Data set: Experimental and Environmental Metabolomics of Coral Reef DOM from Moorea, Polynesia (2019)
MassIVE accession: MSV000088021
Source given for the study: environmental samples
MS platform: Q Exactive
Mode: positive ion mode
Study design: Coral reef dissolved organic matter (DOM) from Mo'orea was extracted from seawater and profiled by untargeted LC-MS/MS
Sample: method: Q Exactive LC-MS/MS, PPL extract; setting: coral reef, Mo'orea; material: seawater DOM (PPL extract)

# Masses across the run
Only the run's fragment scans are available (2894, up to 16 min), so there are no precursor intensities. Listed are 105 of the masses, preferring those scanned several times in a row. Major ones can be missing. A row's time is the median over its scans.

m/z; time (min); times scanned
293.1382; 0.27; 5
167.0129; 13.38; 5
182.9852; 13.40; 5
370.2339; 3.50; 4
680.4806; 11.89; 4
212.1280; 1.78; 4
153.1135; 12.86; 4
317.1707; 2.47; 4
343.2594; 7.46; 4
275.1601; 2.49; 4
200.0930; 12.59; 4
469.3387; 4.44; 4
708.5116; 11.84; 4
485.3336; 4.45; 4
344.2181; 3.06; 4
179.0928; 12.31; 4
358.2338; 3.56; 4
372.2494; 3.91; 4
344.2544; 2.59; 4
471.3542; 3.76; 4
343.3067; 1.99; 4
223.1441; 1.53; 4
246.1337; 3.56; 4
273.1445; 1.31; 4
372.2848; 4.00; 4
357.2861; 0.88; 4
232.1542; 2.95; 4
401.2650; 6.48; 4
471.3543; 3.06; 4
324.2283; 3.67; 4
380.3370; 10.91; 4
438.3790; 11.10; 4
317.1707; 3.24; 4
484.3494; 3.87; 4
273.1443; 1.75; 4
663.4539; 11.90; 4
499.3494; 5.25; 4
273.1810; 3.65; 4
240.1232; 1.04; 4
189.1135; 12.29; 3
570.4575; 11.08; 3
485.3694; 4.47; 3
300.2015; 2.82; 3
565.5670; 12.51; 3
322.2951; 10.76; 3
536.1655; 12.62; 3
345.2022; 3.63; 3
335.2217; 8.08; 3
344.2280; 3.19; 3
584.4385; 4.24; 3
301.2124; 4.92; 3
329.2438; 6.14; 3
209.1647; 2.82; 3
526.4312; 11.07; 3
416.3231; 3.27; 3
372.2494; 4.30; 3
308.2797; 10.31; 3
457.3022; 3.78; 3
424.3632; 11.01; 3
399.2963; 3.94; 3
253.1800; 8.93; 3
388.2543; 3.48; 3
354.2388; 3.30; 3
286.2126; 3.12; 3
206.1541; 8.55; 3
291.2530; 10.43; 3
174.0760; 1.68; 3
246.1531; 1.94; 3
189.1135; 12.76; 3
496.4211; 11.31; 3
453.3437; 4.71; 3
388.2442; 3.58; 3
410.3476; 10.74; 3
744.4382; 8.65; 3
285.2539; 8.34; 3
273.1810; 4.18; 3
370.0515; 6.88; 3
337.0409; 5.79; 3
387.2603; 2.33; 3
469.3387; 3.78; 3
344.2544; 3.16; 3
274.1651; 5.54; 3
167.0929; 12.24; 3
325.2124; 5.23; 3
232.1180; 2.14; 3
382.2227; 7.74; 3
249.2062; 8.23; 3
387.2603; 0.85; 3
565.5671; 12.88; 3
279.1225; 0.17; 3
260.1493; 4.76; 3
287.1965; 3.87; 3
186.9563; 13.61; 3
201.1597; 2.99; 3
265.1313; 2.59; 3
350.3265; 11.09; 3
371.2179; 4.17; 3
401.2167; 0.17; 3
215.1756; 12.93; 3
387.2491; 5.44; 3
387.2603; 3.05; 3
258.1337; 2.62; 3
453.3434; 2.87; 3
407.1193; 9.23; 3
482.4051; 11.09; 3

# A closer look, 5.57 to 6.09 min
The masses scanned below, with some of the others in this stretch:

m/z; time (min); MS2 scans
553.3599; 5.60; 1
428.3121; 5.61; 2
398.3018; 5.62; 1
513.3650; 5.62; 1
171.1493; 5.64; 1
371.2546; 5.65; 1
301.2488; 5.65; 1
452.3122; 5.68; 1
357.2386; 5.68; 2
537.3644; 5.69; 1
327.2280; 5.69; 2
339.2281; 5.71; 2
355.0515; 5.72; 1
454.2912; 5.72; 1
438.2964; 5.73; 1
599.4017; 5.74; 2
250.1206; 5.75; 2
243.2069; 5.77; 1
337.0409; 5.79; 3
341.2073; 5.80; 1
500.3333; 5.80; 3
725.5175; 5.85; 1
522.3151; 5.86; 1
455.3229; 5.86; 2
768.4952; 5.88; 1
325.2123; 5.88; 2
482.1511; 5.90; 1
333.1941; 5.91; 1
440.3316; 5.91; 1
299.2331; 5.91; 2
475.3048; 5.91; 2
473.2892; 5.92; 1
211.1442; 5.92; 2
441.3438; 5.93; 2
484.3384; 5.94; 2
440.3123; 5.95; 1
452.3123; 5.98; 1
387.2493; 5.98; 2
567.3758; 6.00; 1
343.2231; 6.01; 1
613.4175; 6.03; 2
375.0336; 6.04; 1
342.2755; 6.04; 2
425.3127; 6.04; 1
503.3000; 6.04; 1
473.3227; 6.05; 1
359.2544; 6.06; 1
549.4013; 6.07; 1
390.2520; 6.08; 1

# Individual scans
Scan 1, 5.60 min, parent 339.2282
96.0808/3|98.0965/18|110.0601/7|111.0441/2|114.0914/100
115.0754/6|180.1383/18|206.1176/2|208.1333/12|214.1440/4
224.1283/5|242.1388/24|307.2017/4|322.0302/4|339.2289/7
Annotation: Tentative composition C18H31N2O4+. (p = 0.82).
Assigned peaks:
  m/z 339.2289 precursor
  m/z 242.1388 C12H20NO4+
  m/z 224.1283 C12H18NO3+
  m/z 214.1440 C11H20NO3+
  m/z 208.1333 C12H18NO2+
  m/z 180.1383 C11H18NO+
  m/z 115.0754 C6H11O2+
  m/z 114.0914 C6H12NO+
  m/z 110.0601 C6H8NO+
  m/z 98.0965 C6H12N+

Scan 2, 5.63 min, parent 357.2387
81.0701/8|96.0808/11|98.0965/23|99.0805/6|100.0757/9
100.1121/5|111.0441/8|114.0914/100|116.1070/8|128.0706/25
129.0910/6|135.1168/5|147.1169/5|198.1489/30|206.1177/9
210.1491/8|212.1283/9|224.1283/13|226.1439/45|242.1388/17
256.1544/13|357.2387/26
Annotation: C18H33N2O5+; most likely C18H32N2O5 as [M+H]+. No structure assigned. (p = 0.84). Likely class: Fatty Acyls.
Assigned peaks:
  m/z 357.2387 precursor
  m/z 256.1544 C13H22NO4+
  m/z 242.1388 C12H20NO4+
  m/z 226.1439 C12H20NO3+
  m/z 224.1283 C12H18NO3+
  m/z 212.1283 C11H18NO3+
  m/z 210.1491 C12H20NO2+
  m/z 198.1489 C11H20NO2+
  m/z 147.1169 C11H15+
  m/z 135.1168 C10H15+
  m/z 129.0910 C7H13O2+
  m/z 116.1070 C6H14NO+
  m/z 114.0914 C6H12NO+
  m/z 111.0441 C6H7O2+
  m/z 100.1121 C6H14N+
  m/z 100.0757 C5H10NO+
  m/z 99.0805 C6H11O+
  m/z 98.0965 C6H12N+
  m/z 96.0808 C6H10N+
  m/z 81.0701 C6H9+
Chance of each structure for C18H32N2O5 [M+H]+:
  O=CCCCCCNC(=O)CCCCC(=O)NCCCCCC(=O)O (in silico): 0.17
  not listed: 0.83

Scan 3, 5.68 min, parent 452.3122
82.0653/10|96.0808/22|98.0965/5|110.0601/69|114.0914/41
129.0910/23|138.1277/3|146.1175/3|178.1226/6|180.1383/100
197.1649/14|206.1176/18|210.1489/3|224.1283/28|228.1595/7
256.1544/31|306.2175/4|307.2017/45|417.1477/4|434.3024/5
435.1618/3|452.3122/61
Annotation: Tentative composition C24H42N3O5+. (p = 0.84).
Assigned peaks:
  m/z 452.3122 precursor
  m/z 434.3024 C24H40N3O4+
  m/z 307.2017 C17H27N2O3+
  m/z 256.1544 C13H22NO4+
  m/z 228.1595 C12H22NO3+
  m/z 224.1283 C12H18NO3+
  m/z 206.1176 C12H16NO2+
  m/z 197.1649 C11H21N2O+
  m/z 180.1383 C11H18NO+
  m/z 178.1226 C11H16NO+
  m/z 129.0910 C7H13O2+
  m/z 114.0914 C6H12NO+
  m/z 110.0601 C6H8NO+
  m/z 98.0965 C6H12N+
  m/z 96.0808 C6H10N+
  m/z 82.0653 C5H8N+

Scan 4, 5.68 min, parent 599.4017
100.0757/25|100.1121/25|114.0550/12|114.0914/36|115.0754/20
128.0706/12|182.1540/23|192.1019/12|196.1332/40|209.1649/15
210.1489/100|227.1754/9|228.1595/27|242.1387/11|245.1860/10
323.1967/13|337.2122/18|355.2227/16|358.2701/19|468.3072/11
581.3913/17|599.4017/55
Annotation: [M+H]+ of C30H54N4O8; a weak lead is O=C(O)CCCCCNC(=O)CCCCCNC(=O)CCCCCNC(=O)CCCCCNC(=O)CCCCC(=O)O or something close to it. (p = 0.52).
Assigned peaks:
  m/z 599.4017 precursor
  m/z 581.3913 C30H53N4O7+
  m/z 468.3072 C24H42N3O6+
  m/z 358.2701 C18H36N3O4+
  m/z 355.2227 C18H31N2O5+
  m/z 337.2122 C18H29N2O4+
  m/z 323.1967 C17H27N2O4+
  m/z 245.1860 C12H25N2O3+
  m/z 242.1387 C12H20NO4+
  m/z 228.1595 C12H22NO3+
  m/z 227.1754 C12H23N2O2+
  m/z 210.1489 C12H20NO2+
  m/z 209.1649 C12H21N2O+
  m/z 196.1332 C11H18NO2+
  m/z 192.1019 C11H14NO2+
  m/z 182.1540 C11H20NO+
  m/z 115.0754 C6H11O2+
  m/z 114.0914 C6H12NO+
  m/z 114.0550 C5H8NO2+
  m/z 100.1121 C6H14N+
  m/z 100.0757 C5H10NO+
Chance of each structure for C30H54N4O8 [M+H]+:
  O=C(O)CCCCCNC(=O)CCCCCNC(=O)CCCCCNC(=O)CCCCCNC(=O)CCCCC(=O)O: 0.12
  not listed: 0.88

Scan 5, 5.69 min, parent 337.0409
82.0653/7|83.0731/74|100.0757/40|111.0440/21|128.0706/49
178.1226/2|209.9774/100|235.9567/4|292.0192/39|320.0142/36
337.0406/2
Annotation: Tentative formulas, best first: C15H14ClN2O3S+, score 0.57; C8H15N2NaO9P+, score 0.28. Top candidate: [M+H]+ of C15H13ClN2O3S. Assuming C15H14ClN2O3S+: fragment formulas: 320.0142 C15H11ClNO3S+, 292.0192 C14H11ClNO2S+, 209.9774 C9H5ClNOS+, 111.0440 C6H7O2+, 100.0757 C5H10NO+, 82.0653 C5H8N+. Losses from the precursor: NH3 to 320.0142, CH3NO to 292.0192.

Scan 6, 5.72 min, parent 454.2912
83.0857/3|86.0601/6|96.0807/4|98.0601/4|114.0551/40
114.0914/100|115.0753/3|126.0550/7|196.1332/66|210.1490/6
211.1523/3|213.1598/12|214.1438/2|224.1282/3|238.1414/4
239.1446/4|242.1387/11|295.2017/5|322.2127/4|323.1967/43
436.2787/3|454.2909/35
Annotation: Best formula C23H39N3O6 as [M+H]+; not identified further.
Assigned peaks:
  m/z 454.2909 precursor
  m/z 323.1967 C17H27N2O4+
  m/z 295.2017 C16H27N2O3+
  m/z 242.1387 C12H20NO4+
  m/z 213.1598 C11H21N2O2+
  m/z 210.1490 C12H20NO2+
  m/z 196.1332 C11H18NO2+
  m/z 126.0550 C6H8NO2+
  m/z 114.0914 C6H12NO+
  m/z 114.0551 C5H8NO2+
  m/z 86.0601 C4H8NO+

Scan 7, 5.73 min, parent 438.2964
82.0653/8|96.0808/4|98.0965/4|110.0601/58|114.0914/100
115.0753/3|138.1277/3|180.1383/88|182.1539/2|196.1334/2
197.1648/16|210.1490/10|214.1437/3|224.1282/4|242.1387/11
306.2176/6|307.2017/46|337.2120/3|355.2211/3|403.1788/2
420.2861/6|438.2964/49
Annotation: The ion is C23H40N3O5+. (p = 0.98).
Assigned peaks:
  m/z 438.2964 precursor
  m/z 420.2861 C23H38N3O4+
  m/z 307.2017 C17H27N2O3+
  m/z 306.2176 C17H28N3O2+
  m/z 242.1387 C12H20NO4+
  m/z 210.1490 C12H20NO2+
  m/z 197.1648 C11H21N2O+
  m/z 180.1383 C11H18NO+
  m/z 114.0914 C6H12NO+
  m/z 110.0601 C6H8NO+
  m/z 82.0653 C5H8N+

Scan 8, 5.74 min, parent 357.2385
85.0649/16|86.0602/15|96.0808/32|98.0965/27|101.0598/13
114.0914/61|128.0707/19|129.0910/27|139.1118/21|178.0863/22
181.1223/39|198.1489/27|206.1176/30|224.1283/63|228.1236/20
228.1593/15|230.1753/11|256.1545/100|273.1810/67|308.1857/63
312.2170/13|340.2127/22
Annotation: C18H33N2O5+; most likely C18H32N2O5 as [M+H]+. No structure assigned. This scan alone may not settle the call. (p = 0.73).
Assigned peaks:
  m/z 340.2127 C18H30NO5+
  m/z 312.2170 C17H30NO4+
  m/z 308.1857 C17H26NO4+
  m/z 273.1810 C13H25N2O4+
  m/z 256.1545 C13H22NO4+
  m/z 230.1753 C12H24NO3+
  m/z 228.1593 C12H22NO3+
  m/z 228.1236 C11H18NO4+
  m/z 224.1283 C12H18NO3+
  m/z 198.1489 C11H20NO2+
  m/z 181.1223 C11H17O2+
  m/z 178.0863 C10H12NO2+
  m/z 139.1118 C9H15O+
  m/z 129.0910 C7H13O2+
  m/z 114.0914 C6H12NO+
  m/z 101.0598 C5H9O2+
  m/z 98.0965 C6H12N+
  m/z 96.0808 C6H10N+
  m/z 86.0602 C4H8NO+
  m/z 85.0649 C5H9O+
Chance of each structure for C18H32N2O5 [M+H]+:
  O=CCCCCCNC(=O)CCCCC(=O)NCCCCCC(=O)O (in silico): 0.14
  not listed: 0.86

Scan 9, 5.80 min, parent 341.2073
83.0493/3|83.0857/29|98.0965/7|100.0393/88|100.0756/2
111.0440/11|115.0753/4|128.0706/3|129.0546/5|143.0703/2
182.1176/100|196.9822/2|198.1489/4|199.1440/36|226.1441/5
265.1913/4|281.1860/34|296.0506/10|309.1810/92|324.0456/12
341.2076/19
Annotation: The ion is C17H29N2O5+. (p = 0.97).
Assigned peaks:
  m/z 341.2076 precursor
  m/z 309.1810 C16H25N2O4+
  m/z 281.1860 C15H25N2O3+
  m/z 226.1441 C12H20NO3+
  m/z 199.1440 C10H19N2O2+
  m/z 182.1176 C10H16NO2+
  m/z 129.0546 C6H9O3+
  m/z 115.0753 C6H11O2+
  m/z 111.0440 C6H7O2+
  m/z 100.0393 C4H6NO2+
  m/z 98.0965 C6H12N+
  m/z 83.0857 C6H11+

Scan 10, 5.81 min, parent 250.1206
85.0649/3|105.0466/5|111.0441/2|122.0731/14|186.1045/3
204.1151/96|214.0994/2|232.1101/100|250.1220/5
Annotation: C11H21ClNO3+; most likely C11H20ClNO3 as [M+H]+. No structure assigned. (p = 0.97). Likely class: Fatty Acyls.
Assigned peaks:
  m/z 250.1220 precursor
  m/z 232.1101 C11H19ClNO2+
  m/z 204.1151 C10H19ClNO+
  m/z 122.0731 C5H13ClN+
  m/z 105.0466 C5H10Cl+
Chance of each structure for C11H20ClNO3 [M+H]+:
  O=C(O)CCCCC(=O)NCCCCCCl (in silico): 0.21
  not listed: 0.79

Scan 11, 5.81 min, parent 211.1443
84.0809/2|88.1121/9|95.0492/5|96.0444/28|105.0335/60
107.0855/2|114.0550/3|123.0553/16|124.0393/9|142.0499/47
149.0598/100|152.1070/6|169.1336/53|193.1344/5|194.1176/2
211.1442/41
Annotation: Tentative composition C11H19N2O2+. (p = 0.69).
Assigned peaks:
  m/z 211.1442 precursor
  m/z 193.1344 C11H17N2O+
  m/z 169.1336 C9H17N2O+
  m/z 152.1070 C9H14NO+
  m/z 124.0393 C6H6NO2+
  m/z 123.0553 C6H7N2O+
  m/z 105.0335 C7H5O+
  m/z 96.0444 C5H6NO+
  m/z 95.0492 C6H7O+
  m/z 88.1121 C5H14N+

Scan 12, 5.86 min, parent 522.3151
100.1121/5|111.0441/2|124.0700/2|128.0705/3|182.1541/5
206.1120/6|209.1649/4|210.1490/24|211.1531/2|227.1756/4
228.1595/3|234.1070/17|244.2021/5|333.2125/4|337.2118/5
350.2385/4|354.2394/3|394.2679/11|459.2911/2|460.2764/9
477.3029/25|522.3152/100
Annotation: C25H45N3NaO7+; most likely C25H45N3O7 as [M+Na]+. No structure assigned. This ion alone may not settle the call. (p = 0.91).
Assigned peaks:
  m/z 522.3152 precursor
  m/z 394.2679 C19H37N3NaO4+
  m/z 354.2394 C18H32N3O4+
  m/z 337.2118 C18H29N2O4+
  m/z 244.2021 C12H26N3O2+
  m/z 234.1070 C6H17N3NaO5+
  m/z 228.1595 C12H22NO3+
  m/z 227.1756 C12H23N2O2+
  m/z 210.1490 C12H20NO2+
  m/z 209.1649 C12H21N2O+
  m/z 182.1541 C11H20NO+
  m/z 111.0441 C6H7O2+
  m/z 100.1121 C6H14N+

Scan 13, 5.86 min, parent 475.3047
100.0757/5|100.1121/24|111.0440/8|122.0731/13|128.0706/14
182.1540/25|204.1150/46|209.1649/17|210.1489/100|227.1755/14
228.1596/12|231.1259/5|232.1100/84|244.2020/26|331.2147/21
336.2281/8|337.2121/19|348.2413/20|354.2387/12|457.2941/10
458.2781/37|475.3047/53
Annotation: Tentative formulas, best first: C27H40N4NaO2+, score 0.42. Losses from the precursor: NH3 to 458.2781. Small ions: 111.0440 C6H7O2+, 100.1121 C6H14N+, 100.0757 C5H10NO+.

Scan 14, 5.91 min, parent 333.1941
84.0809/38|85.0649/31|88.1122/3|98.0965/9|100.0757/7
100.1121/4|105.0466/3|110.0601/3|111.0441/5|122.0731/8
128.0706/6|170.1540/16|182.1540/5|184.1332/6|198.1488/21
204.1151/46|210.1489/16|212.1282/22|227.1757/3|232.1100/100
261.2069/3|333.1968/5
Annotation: Small ions: 170.1540 C10H20NO+, 100.0757 C5H10NO+, 98.0965 C6H12N+, 85.0649 C5H9O+, 84.0809 C5H10N+. Possible markers: 84.0809 (lysine or pipecolate immonium).

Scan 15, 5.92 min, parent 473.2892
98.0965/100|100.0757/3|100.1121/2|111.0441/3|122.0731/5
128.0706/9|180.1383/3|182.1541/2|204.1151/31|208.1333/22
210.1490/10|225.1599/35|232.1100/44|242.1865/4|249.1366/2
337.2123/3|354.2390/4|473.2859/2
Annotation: Tentative formulas, best first: C23H42ClN4O4+, score 0.14. Small ions: 98.0965 C6H12N+.

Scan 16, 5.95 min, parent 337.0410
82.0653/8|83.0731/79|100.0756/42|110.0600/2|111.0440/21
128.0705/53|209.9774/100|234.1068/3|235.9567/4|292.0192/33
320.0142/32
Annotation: Tentative formulas, best first: C15H14ClN2O3S+, score 0.63; C8H15N2NaO9P+, score 0.26. Top candidate: [M+H]+ of C15H13ClN2O3S. Assuming C15H14ClN2O3S+: fragment formulas: 320.0142 C15H11ClNO3S+, 292.0192 C14H11ClNO2S+, 209.9774 C9H5ClNOS+, 111.0440 C6H7O2+, 100.0756 C5H10NO+, 82.0653 C5H8N+. Losses from the precursor: NH3 to 320.0142, CH3NO to 292.0192.

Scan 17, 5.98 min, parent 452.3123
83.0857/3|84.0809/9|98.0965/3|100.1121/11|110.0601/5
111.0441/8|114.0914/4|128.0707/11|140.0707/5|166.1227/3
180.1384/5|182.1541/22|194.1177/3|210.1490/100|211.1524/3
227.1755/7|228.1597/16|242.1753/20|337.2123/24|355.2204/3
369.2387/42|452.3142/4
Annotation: Tentative composition C24H42N3O5+. (p = 0.56).
Assigned peaks:
  m/z 452.3142 precursor
  m/z 369.2387 C19H33N2O5+
  m/z 337.2123 C18H29N2O4+
  m/z 242.1753 C13H24NO3+
  m/z 228.1597 C12H22NO3+
  m/z 227.1755 C12H23N2O2+
  m/z 210.1490 C12H20NO2+
  m/z 182.1541 C11H20NO+
  m/z 180.1384 C11H18NO+
  m/z 140.0707 C7H10NO2+
  m/z 111.0441 C6H7O2+
  m/z 110.0601 C6H8NO+
  m/z 100.1121 C6H14N+
  m/z 84.0809 C5H10N+

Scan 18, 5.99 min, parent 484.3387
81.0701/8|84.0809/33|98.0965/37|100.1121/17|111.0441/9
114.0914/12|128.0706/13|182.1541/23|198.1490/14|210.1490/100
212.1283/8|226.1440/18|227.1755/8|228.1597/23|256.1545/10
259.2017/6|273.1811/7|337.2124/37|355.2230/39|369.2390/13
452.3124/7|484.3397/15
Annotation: Tentative composition C25H46N3O6+. (p = 0.73).
Assigned peaks:
  m/z 484.3397 precursor
  m/z 452.3124 C24H42N3O5+
  m/z 369.2390 C19H33N2O5+
  m/z 355.2230 C18H31N2O5+
  m/z 337.2124 C18H29N2O4+
  m/z 273.1811 C13H25N2O4+
  m/z 259.2017 C13H27N2O3+
  m/z 256.1545 C13H22NO4+
  m/z 228.1597 C12H22NO3+
  m/z 227.1755 C12H23N2O2+
  m/z 226.1440 C12H20NO3+
  m/z 212.1283 C11H18NO3+
  m/z 210.1490 C12H20NO2+
  m/z 198.1490 C11H20NO2+
  m/z 182.1541 C11H20NO+
  m/z 114.0914 C6H12NO+
  m/z 111.0441 C6H7O2+
  m/z 100.1121 C6H14N+
  m/z 98.0965 C6H12N+
  m/z 84.0809 C5H10N+
  m/z 81.0701 C6H9+

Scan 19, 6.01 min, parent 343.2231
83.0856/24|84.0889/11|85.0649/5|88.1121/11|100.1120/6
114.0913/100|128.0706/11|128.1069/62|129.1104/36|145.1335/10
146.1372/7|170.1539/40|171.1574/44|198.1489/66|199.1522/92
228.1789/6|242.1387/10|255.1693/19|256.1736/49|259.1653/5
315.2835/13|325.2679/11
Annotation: C17H31N2O5+; most likely C17H30N2O5 as [M+H]+. No structure assigned. (p = 0.72).
Assigned peaks:
  m/z 259.1653 C12H23N2O4+
  m/z 242.1387 C12H20NO4+
  m/z 198.1489 C11H20NO2+
  m/z 170.1539 C10H20NO+
  m/z 145.1335 C7H17N2O+
  m/z 128.1069 C7H14NO+
  m/z 114.0913 C6H12NO+
  m/z 100.1120 C6H14N+
  m/z 88.1121 C5H14N+
  m/z 85.0649 C5H9O+
  m/z 83.0856 C6H11+

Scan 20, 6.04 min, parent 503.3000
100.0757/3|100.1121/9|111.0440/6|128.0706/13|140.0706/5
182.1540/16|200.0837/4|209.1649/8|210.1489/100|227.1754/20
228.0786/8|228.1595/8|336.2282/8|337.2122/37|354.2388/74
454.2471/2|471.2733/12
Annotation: Losses from the precursor: CH4O to 471.2733. Small ions: 111.0440 C6H7O2+, 100.1121 C6H14N+.

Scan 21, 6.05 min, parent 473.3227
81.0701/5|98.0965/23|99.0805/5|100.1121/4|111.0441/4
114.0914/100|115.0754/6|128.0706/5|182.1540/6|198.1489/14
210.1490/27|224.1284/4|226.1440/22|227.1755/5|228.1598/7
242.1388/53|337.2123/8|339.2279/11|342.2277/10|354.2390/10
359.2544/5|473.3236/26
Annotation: Tentative composition C24H45N2O7+. (p = 0.56).
Assigned peaks:
  m/z 473.3236 precursor
  m/z 359.2544 C18H35N2O5+
  m/z 342.2277 C18H32NO5+
  m/z 339.2279 C18H31N2O4+
  m/z 242.1388 C12H20NO4+
  m/z 228.1598 C12H22NO3+
  m/z 227.1755 C12H23N2O2+
  m/z 226.1440 C12H20NO3+
  m/z 224.1284 C12H18NO3+
  m/z 210.1490 C12H20NO2+
  m/z 198.1489 C11H20NO2+
  m/z 182.1540 C11H20NO+
  m/z 115.0754 C6H11O2+
  m/z 114.0914 C6H12NO+
  m/z 99.0805 C6H11O+
  m/z 98.0965 C6H12N+
  m/z 81.0701 C6H9+

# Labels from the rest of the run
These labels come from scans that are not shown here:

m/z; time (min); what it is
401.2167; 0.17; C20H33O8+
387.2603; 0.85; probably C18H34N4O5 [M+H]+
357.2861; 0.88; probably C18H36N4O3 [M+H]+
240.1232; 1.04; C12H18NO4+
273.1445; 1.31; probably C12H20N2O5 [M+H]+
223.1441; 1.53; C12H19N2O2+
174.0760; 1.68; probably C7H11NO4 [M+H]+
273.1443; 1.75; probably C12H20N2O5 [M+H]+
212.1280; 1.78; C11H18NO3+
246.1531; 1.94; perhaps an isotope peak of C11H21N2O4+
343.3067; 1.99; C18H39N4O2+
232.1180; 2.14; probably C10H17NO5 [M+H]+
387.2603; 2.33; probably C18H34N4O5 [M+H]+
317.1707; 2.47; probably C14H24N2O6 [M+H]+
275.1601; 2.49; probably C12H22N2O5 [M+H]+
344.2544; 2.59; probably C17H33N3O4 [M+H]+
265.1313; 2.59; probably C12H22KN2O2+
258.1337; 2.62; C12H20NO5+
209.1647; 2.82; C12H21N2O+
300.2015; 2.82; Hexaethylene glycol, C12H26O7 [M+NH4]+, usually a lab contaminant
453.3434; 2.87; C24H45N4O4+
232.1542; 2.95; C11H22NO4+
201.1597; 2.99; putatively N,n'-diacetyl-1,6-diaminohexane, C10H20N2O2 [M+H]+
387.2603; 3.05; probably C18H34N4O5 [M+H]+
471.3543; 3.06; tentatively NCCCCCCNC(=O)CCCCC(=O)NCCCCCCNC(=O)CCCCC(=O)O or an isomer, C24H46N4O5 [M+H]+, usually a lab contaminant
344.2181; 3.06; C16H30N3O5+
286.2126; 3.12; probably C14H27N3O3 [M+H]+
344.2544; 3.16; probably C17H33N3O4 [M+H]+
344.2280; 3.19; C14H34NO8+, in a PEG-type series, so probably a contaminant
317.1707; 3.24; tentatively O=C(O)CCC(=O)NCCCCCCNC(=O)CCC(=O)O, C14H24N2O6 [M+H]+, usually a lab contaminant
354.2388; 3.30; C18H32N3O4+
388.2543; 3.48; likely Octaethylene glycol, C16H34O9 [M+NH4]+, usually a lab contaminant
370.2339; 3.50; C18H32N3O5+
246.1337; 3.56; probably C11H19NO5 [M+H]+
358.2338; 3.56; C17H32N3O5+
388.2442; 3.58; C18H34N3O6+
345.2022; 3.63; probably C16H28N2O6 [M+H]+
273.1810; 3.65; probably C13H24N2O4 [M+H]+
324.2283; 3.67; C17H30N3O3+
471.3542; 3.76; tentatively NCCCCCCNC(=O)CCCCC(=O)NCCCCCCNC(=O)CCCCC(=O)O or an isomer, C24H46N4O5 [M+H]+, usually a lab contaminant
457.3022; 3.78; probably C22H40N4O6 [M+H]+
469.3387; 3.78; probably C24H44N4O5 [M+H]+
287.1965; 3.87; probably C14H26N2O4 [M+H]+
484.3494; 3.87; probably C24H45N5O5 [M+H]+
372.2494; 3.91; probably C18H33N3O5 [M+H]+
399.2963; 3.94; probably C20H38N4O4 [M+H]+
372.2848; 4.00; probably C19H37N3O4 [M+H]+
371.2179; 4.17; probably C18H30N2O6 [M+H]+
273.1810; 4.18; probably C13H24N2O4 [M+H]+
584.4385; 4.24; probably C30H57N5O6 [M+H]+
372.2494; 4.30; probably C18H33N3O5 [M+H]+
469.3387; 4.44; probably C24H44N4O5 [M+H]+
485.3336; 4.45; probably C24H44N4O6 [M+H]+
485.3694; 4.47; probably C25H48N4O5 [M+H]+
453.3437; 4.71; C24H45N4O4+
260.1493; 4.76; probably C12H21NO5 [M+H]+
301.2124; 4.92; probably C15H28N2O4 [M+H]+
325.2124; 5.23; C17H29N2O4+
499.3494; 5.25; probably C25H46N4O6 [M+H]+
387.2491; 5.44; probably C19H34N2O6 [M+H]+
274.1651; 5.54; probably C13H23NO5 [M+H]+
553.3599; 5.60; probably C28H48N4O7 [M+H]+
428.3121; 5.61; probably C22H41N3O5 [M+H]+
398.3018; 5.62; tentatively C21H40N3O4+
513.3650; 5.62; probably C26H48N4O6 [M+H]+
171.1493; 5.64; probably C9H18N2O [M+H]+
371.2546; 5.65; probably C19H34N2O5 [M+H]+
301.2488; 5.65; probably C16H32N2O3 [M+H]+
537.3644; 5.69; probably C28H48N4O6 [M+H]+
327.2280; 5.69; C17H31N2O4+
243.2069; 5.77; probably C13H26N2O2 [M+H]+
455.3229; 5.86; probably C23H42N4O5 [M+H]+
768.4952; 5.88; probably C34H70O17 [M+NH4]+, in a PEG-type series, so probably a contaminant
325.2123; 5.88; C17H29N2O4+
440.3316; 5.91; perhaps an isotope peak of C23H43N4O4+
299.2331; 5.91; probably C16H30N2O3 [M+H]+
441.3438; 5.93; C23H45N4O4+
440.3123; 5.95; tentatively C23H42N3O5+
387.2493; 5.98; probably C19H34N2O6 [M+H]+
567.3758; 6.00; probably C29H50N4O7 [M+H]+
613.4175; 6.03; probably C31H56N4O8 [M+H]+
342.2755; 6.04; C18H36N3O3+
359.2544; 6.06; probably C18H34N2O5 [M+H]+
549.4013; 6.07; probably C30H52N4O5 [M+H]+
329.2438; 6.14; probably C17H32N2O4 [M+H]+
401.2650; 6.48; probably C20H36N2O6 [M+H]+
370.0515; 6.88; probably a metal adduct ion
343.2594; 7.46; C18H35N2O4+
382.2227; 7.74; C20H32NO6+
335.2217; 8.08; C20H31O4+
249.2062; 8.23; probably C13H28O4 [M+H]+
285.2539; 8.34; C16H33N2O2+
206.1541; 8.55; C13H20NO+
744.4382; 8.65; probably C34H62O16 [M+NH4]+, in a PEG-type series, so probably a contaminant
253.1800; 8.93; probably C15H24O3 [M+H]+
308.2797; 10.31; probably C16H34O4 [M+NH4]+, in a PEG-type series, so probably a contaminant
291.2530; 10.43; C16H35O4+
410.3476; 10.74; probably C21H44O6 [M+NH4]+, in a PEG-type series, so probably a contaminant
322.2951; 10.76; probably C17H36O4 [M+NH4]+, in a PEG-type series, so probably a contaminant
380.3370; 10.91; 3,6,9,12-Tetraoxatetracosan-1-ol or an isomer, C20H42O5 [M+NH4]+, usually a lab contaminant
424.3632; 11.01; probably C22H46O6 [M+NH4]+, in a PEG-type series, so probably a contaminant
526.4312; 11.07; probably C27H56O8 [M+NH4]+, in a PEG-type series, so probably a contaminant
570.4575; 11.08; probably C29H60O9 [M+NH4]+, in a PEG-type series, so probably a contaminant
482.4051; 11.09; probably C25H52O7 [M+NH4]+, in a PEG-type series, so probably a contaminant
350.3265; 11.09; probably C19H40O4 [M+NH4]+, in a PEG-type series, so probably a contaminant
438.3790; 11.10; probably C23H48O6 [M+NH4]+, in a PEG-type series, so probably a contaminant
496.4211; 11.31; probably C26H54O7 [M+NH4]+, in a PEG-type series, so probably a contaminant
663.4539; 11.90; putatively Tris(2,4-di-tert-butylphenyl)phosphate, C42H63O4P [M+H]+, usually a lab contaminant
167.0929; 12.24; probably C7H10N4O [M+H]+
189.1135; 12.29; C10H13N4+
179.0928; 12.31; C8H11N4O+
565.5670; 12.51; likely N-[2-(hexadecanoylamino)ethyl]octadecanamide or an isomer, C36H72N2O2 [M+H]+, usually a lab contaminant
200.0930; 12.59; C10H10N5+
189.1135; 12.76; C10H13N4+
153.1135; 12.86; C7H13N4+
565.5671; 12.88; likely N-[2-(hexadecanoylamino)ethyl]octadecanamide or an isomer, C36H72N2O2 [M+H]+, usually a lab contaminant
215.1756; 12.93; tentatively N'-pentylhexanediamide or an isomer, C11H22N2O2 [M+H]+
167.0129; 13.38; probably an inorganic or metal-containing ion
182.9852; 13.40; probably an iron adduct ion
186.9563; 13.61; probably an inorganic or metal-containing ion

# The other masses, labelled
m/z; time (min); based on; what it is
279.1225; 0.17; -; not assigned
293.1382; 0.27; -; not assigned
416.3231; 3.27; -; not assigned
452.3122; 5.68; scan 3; tentatively C24H42N3O5+
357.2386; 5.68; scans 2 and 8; probably C18H32N2O5 [M+H]+
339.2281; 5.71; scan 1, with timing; probably [M+H-H2O]+ of the molecule that gives 357.2386 (C18H32N2O5)
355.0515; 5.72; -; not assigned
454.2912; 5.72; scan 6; probably C23H39N3O6 [M+H]+
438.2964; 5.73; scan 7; C23H40N3O5+
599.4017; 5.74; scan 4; tentatively O=C(O)CCCCCNC(=O)CCCCCNC(=O)CCCCCNC(=O)CCCCCNC(=O)CCCCC(=O)O or an isomer, C30H54N4O8 [M+H]+, usually a lab contaminant
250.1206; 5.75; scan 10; probably C11H20ClNO3 [M+H]+
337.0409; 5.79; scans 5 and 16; not assigned
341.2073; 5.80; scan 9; C17H29N2O5+
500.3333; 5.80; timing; probably [M+H]+ of the molecule that gives 522.3151 (C25H45N3O7)
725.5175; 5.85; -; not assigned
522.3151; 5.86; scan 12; probably C25H45N3O7 [M+Na]+
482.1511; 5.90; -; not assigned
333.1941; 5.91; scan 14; not assigned
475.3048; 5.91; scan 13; not assigned
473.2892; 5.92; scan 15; not assigned
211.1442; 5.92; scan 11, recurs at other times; tentatively C11H19N2O2+ (perhaps background, or a peak's tail)
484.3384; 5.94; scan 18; tentatively C25H46N3O6+
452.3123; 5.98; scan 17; tentatively C24H42N3O5+
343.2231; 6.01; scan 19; probably C17H30N2O5 [M+H]+
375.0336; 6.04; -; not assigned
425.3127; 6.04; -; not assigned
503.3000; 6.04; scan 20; not assigned
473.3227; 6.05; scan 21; tentatively C24H45N2O7+
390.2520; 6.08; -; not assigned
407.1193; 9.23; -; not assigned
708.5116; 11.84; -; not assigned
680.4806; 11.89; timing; probably [M+NH4]+ of the molecule that gives 663.4539 (putatively Tris(2,4-di-tert-butylphenyl)phosphate), usually a lab contaminant
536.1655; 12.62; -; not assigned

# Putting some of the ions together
- At 5.68 min, 2 masses probably come from one molecule, C18H32N2O5: 357.2386 [M+H]+ and 339.2281 [M+H-H2O]+.
- At 5.86 min, 2 masses probably come from one molecule, C25H45N3O7: 522.3151 [M+Na]+ and 500.3333 [M+H]+.
- At 11.90 min, 2 masses probably come from one molecule, putatively Tris(2,4-di-tert-butylphenyl)phosphate (C42H63O4P), usually a lab contaminant: 663.4539 [M+H]+ and 680.4806 [M+NH4]+.